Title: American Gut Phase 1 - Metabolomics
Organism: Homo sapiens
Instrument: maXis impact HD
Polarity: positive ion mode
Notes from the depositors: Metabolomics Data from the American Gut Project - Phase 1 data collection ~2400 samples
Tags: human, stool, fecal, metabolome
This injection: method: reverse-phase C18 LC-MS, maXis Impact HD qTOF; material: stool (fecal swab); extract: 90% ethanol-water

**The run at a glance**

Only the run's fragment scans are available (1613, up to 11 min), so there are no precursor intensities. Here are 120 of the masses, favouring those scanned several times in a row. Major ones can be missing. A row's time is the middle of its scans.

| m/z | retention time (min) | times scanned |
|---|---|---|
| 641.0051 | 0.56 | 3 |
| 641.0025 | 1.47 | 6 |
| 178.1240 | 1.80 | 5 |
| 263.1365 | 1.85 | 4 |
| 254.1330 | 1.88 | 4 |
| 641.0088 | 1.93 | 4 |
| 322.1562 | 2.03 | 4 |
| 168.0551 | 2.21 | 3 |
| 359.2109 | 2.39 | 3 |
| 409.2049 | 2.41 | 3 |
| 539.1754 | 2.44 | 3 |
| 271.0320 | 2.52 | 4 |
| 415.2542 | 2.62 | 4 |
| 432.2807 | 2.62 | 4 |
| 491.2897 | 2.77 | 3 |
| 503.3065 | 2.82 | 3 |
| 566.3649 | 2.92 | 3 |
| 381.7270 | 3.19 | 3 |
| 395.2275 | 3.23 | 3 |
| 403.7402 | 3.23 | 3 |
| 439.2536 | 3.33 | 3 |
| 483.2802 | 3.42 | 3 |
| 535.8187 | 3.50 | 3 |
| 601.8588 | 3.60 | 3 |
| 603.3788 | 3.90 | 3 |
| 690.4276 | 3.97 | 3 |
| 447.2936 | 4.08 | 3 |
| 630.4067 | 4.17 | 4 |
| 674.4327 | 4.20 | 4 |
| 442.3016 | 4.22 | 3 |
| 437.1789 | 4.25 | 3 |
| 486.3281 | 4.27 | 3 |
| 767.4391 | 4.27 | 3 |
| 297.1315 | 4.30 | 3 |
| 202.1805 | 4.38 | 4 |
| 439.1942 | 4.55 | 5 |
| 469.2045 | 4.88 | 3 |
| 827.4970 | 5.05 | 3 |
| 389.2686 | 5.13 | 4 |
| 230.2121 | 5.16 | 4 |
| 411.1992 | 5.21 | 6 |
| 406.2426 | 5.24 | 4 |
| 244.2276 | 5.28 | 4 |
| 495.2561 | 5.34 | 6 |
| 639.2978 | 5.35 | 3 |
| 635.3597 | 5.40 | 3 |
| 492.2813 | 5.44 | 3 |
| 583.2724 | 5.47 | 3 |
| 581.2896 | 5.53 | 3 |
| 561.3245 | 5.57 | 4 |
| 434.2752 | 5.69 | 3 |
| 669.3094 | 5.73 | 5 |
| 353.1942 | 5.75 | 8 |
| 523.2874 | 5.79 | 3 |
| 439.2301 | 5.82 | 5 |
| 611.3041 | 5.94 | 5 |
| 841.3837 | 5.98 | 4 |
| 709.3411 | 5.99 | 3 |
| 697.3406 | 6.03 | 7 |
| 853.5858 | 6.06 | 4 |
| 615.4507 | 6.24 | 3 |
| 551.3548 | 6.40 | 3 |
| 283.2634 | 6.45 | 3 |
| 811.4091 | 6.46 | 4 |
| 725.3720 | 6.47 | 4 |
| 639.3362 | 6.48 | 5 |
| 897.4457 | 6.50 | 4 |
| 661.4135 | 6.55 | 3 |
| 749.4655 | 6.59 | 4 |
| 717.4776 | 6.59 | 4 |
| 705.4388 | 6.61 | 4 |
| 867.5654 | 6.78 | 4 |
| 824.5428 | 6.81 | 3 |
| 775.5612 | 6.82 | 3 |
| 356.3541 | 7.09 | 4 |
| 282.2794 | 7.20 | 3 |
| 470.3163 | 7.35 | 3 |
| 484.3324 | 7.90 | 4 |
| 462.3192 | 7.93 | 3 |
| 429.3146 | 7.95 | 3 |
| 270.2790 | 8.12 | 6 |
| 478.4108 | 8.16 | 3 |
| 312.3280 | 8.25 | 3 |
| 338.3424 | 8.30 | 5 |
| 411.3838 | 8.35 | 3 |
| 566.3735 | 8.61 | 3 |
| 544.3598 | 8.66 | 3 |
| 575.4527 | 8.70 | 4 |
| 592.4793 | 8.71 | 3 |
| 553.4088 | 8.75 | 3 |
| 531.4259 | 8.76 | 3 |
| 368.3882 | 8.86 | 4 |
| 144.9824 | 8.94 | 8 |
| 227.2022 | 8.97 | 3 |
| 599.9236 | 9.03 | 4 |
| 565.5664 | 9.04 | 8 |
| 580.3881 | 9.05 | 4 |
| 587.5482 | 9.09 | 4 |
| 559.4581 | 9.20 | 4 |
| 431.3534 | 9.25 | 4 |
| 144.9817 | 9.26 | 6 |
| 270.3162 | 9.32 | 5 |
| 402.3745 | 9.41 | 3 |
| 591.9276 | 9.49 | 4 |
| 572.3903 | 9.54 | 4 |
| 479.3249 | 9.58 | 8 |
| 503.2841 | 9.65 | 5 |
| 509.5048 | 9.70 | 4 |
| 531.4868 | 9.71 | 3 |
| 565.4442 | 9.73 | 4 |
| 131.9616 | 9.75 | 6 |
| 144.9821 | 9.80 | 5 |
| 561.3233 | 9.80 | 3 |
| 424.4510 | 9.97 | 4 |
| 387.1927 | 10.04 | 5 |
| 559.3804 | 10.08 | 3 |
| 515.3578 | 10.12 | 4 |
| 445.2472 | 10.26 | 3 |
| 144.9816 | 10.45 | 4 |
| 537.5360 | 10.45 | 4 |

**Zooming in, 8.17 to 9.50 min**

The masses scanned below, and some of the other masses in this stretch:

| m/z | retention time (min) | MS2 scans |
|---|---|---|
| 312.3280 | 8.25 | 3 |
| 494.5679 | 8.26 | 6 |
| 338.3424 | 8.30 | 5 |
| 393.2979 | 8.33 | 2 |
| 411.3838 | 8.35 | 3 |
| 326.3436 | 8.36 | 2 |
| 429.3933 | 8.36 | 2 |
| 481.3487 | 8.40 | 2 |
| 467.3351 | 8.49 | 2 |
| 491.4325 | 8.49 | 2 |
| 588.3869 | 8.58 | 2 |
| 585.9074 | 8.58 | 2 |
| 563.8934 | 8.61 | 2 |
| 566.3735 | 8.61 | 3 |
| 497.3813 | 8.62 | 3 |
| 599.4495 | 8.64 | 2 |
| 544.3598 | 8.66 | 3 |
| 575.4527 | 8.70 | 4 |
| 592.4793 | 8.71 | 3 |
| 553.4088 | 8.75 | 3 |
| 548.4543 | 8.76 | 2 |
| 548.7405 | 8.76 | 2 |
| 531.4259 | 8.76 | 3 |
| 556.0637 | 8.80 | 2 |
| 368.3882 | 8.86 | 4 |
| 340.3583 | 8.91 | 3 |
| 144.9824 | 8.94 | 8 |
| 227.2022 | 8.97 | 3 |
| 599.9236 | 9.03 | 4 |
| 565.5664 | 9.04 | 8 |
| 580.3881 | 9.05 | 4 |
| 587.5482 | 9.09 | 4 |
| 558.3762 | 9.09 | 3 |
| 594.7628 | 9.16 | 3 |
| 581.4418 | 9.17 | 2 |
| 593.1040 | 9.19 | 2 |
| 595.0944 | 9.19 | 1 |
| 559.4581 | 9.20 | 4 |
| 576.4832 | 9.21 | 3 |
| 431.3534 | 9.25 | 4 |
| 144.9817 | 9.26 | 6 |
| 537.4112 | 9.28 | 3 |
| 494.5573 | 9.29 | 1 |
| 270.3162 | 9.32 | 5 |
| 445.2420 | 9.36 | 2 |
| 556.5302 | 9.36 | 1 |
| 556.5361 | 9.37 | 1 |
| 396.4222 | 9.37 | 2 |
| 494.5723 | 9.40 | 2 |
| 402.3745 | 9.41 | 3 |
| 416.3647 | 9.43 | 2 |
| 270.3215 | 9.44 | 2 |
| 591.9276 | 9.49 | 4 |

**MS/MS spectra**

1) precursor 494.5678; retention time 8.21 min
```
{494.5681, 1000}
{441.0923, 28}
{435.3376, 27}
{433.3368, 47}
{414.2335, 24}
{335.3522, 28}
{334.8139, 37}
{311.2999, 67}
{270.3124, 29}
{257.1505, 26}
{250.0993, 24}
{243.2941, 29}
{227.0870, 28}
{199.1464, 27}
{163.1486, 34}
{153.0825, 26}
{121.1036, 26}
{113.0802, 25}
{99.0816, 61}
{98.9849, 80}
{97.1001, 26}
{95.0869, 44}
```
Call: Ion formula probably C34H72N+. A better scan would help confirm this.

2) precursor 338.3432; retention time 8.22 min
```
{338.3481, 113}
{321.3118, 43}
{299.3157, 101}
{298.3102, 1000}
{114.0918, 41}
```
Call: The ion is C22H44NO+. A better scan would help confirm this. Estimated probability 0.92.
Peak assignments: 114.0918 C6H12NO+ | 298.3102 C19H40NO+ loss of C3H4

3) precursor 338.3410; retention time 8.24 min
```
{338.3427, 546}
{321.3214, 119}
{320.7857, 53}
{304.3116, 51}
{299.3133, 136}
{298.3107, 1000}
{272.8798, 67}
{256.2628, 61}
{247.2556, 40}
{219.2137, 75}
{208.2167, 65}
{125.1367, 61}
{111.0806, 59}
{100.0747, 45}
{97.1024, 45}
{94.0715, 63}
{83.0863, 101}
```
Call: Ion formula probably C22H44NO+. Estimated probability 0.62.
Peak assignments: 83.0863 C6H11+ | 100.0747 C5H10NO+ | 111.0806 C7H11O+ | 256.2628 C16H34NO+ loss of C6H10 | 298.3107 C19H40NO+ loss of C3H4 | 338.3427 C22H44NO+ precursor

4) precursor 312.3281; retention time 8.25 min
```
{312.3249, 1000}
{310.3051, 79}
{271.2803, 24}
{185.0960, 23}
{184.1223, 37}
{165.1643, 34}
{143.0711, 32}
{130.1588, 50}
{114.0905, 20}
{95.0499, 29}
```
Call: Ion formula probably C20H42NO+. A better scan would help confirm this.

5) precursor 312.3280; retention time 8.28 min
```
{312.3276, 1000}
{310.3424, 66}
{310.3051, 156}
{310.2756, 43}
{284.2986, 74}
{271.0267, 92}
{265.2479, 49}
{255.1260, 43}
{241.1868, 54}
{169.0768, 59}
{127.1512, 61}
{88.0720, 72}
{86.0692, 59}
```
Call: Ion formula probably C20H42NO+. A better scan would help confirm this.

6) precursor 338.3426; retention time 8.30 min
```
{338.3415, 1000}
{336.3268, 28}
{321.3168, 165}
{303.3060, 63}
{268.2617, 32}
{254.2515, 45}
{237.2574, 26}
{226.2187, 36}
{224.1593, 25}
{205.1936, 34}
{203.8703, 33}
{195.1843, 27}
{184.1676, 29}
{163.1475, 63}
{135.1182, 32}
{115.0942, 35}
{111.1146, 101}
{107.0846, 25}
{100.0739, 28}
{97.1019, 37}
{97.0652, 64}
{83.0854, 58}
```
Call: The ion is C22H44NO+.

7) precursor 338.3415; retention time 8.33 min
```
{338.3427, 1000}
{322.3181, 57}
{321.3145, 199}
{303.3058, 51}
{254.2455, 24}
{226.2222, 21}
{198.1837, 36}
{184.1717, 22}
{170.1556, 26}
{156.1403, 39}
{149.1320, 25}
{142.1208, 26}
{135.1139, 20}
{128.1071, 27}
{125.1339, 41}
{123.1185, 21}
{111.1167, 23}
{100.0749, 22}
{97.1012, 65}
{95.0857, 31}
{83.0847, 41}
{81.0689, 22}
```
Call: Likely formula C22H43NO ([M+H]+, ion C22H44NO+). Estimated probability 0.97.
Peak assignments: 81.0689 C6H9+ | 83.0847 C6H11+ | 95.0857 C7H11+ | 97.1012 C7H13+ | 100.0749 C5H10NO+ | 111.1167 C8H15+ | 128.1071 C7H14NO+ | 149.1320 C11H17+ | 198.1837 C12H24NO+ | 303.3058 C22H39+ loss of H2O + NH3 | 321.3145 C22H41O+ loss of NH3 | 338.3427 C22H44NO+ precursor

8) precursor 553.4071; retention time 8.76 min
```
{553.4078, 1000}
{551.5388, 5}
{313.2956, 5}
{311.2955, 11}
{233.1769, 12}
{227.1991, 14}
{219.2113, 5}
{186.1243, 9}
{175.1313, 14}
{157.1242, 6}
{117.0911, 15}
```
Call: The ion is C30H58NaO7+. This ion alone may not settle the call. Estimated probability 0.90.
Peak assignments: 117.0911 C6H13O2+ | 219.2113 C16H27+ | 227.1991 C14H27O2+ | 311.2955 C20H39O2+ | 553.4078 C30H58NaO7+ precursor

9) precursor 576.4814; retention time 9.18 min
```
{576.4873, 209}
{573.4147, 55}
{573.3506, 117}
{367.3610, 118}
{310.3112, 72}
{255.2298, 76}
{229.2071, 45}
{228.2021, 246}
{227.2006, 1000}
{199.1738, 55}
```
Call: Ion formula probably C32H66NO7+. This ion alone may not settle the call. Estimated probability 0.87.
Peak assignments: 227.2006 C14H27O2+ | 255.2298 C16H31O2+ | 310.3112 C20H40NO+ | 576.4873 C32H66NO7+ precursor

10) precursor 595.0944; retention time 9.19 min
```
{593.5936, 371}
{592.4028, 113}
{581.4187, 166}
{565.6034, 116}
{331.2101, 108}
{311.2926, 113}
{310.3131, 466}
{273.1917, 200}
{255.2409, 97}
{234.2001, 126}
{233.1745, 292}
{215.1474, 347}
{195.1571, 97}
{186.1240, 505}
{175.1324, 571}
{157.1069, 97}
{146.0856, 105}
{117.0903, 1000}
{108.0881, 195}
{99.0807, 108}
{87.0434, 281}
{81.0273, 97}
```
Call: Low-mass fragments fit 99.0807 C6H11O+, 87.0434 C4H7O2+. No formula scored well. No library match.

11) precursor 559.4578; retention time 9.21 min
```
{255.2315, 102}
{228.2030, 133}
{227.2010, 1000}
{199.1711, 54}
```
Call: Tentatively CCCCCCCCCCCC(=O)OCCOCCOCCOCCOC(=O)CCCCCCCCCCC or a related isomer (C32H62O7, [M+H]+). Estimated probability 0.68.
Peak assignments: 227.2010 C14H27O2+ | 255.2315 C16H31O2+

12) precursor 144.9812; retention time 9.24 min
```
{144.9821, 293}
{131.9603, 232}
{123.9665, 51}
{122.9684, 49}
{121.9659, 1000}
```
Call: Reads as inorganic or metal-containing ion. Estimated probability 0.80.

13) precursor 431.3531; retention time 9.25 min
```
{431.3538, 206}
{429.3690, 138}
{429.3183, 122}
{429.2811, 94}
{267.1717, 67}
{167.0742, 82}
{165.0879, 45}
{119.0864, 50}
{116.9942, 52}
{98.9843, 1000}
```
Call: Ion formula probably C28H47O3+. A better scan would help confirm this. Some main peaks are unassigned, so the spectrum may be mixed.

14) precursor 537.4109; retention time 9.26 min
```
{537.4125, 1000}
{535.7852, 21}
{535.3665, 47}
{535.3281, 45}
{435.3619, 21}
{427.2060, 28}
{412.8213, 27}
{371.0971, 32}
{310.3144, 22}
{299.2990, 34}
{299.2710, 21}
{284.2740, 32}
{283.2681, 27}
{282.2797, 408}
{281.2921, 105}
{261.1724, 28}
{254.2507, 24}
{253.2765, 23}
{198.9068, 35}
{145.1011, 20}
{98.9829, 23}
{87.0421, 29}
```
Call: Ion formula probably C30H58NaO6+. This ion alone may not settle the call.

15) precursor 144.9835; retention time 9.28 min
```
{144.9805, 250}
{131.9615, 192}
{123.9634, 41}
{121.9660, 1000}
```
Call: Reads as inorganic or metal-containing ion. Estimated probability 0.80.

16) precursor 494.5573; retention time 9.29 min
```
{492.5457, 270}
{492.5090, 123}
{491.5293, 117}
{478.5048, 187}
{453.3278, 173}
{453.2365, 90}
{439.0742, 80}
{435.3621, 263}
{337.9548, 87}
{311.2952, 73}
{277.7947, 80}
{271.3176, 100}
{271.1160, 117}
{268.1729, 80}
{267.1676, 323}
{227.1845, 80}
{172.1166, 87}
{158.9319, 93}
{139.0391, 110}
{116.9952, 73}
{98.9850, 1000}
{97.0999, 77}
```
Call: Low-mass fragments fit 139.0391 C7H7O3+. No formula scored well. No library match.

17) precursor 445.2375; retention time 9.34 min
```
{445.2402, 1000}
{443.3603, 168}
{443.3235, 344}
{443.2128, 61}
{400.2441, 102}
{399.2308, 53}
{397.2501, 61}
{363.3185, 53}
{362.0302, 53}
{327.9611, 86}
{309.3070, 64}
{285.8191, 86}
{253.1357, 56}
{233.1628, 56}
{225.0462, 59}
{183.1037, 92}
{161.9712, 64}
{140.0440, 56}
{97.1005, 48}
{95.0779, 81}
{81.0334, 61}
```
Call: Neutral losses: CH2O2 to 399.2308. Low-mass fragments fit 97.1005 C7H13+. No formula scored well. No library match.

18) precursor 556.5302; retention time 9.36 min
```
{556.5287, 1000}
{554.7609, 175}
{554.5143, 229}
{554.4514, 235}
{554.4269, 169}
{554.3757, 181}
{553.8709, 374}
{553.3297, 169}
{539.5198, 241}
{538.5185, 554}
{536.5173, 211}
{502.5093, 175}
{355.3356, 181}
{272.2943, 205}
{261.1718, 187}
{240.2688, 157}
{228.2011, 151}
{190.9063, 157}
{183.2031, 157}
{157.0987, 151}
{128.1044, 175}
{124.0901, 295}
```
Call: Ion formula probably C34H70NO4+. Some main peaks are unassigned, so the spectrum may be mixed.

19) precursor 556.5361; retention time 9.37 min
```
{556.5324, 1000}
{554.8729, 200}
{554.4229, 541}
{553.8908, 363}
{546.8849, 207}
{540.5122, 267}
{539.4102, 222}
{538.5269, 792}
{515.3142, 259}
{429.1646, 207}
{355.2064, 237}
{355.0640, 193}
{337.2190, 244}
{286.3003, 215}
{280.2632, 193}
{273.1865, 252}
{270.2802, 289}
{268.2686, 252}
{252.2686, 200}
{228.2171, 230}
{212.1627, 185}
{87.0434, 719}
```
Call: Neutral losses: H2O to 538.5269. Low-mass fragments fit 87.0434 C4H7O2+. No formula scored well. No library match.

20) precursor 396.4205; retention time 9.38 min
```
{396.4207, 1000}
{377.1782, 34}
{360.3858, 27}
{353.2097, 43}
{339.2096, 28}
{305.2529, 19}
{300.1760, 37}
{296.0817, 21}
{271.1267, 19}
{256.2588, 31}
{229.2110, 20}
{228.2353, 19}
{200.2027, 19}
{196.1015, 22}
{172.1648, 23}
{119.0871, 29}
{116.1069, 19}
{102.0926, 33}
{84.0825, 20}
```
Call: Ion formula probably C26H54NO+. A better scan would help confirm this.

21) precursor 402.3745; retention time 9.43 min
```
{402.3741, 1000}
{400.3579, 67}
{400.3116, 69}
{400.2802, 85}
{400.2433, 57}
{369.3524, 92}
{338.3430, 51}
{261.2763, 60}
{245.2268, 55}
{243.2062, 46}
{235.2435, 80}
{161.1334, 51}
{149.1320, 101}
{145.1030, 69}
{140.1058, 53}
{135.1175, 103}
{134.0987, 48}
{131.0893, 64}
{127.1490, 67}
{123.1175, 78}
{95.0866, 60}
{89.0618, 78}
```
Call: Ion formula probably C27H48NO+. A better scan would help confirm this.

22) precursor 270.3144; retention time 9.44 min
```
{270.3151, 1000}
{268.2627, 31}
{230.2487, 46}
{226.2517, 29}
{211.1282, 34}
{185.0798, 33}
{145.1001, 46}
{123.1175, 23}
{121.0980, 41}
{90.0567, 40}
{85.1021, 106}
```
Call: The ion is C18H40N+. A better scan would help confirm this.

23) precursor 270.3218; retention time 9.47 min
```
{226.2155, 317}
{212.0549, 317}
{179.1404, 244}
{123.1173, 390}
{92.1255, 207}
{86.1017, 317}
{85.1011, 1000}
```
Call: No formula scored well. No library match.

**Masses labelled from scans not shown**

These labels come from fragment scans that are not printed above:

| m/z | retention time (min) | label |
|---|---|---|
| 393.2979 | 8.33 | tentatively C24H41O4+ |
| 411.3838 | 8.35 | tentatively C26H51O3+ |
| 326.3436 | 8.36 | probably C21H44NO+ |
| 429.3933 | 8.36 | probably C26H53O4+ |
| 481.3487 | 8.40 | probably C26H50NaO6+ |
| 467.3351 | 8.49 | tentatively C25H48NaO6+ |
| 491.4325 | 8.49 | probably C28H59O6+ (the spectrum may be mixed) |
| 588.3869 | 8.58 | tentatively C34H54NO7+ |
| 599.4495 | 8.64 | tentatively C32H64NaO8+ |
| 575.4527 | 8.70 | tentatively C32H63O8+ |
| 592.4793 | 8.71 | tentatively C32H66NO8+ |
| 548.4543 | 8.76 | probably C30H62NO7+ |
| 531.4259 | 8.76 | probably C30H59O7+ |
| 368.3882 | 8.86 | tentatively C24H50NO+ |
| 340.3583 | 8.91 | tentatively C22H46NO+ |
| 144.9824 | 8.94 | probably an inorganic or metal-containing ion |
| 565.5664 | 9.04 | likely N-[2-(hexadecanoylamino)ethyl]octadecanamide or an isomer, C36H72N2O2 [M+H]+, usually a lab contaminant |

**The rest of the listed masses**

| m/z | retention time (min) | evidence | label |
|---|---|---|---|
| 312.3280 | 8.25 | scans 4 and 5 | tentatively C20H42NO+ |
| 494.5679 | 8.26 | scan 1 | tentatively C34H72N+ |
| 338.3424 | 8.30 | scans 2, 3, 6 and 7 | probably C22H43NO [M+H]+ |
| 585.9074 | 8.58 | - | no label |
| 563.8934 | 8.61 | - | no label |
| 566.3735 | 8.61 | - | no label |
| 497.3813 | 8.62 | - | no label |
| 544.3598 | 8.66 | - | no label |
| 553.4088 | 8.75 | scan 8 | probably C30H58NaO7+ |
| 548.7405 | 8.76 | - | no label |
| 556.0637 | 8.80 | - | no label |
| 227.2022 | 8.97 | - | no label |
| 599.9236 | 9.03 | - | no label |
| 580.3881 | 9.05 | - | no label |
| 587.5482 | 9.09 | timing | probably [M+Na]+ of the molecule that gives 565.5664 (likely N-[2-(hexadecanoylamino)ethyl]octadecanamide or an isomer), usually a lab contaminant |
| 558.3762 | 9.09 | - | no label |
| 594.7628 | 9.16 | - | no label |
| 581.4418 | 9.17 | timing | probably [M+Na]+ of the molecule that gives 559.4581 (C32H62O7), usually a lab contaminant |
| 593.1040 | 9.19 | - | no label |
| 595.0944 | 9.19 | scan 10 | no label |
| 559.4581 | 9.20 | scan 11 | tentatively CCCCCCCCCCCC(=O)OCCOCCOCCOCCOC(=O)CCCCCCCCCCC or an isomer, C32H62O7 [M+H]+, usually a lab contaminant |
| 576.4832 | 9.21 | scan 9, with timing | probably [M+NH4]+ of the molecule that gives 559.4581 (C32H62O7), usually a lab contaminant |
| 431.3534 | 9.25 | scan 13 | tentatively C28H47O3+ (the spectrum may be mixed) |
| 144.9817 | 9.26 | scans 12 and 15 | probably an inorganic or metal-containing ion |
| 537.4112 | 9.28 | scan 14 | tentatively C30H58NaO6+ |
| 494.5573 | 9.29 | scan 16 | no label |
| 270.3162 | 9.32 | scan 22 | probably C18H40N+ |
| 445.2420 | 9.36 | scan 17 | no label |
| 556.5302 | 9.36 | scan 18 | tentatively C34H70NO4+ (the spectrum may be mixed) |
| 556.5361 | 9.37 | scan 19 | no label |
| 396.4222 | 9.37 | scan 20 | tentatively C26H54NO+ |
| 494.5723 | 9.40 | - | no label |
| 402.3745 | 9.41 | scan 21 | tentatively C27H48NO+ |
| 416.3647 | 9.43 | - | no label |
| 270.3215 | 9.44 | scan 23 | no label |
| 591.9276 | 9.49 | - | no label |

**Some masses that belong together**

- At 9.04 min, 2 masses probably come from one molecule, likely N-[2-(hexadecanoylamino)ethyl]octadecanamide or an isomer (C36H72N2O2), usually a lab contaminant: 565.5664 [M+H]+ and 587.5482 [M+Na]+.
- At 9.20 min, 3 masses probably come from one molecule, tentatively CCCCCCCCCCCC(=O)OCCOCCOCCOCCOC(=O)CCCCCCCCCCC or an isomer (C32H62O7), usually a lab contaminant: 559.4581 [M+H]+, 581.4418 [M+Na]+ and 576.4832 [M+NH4]+.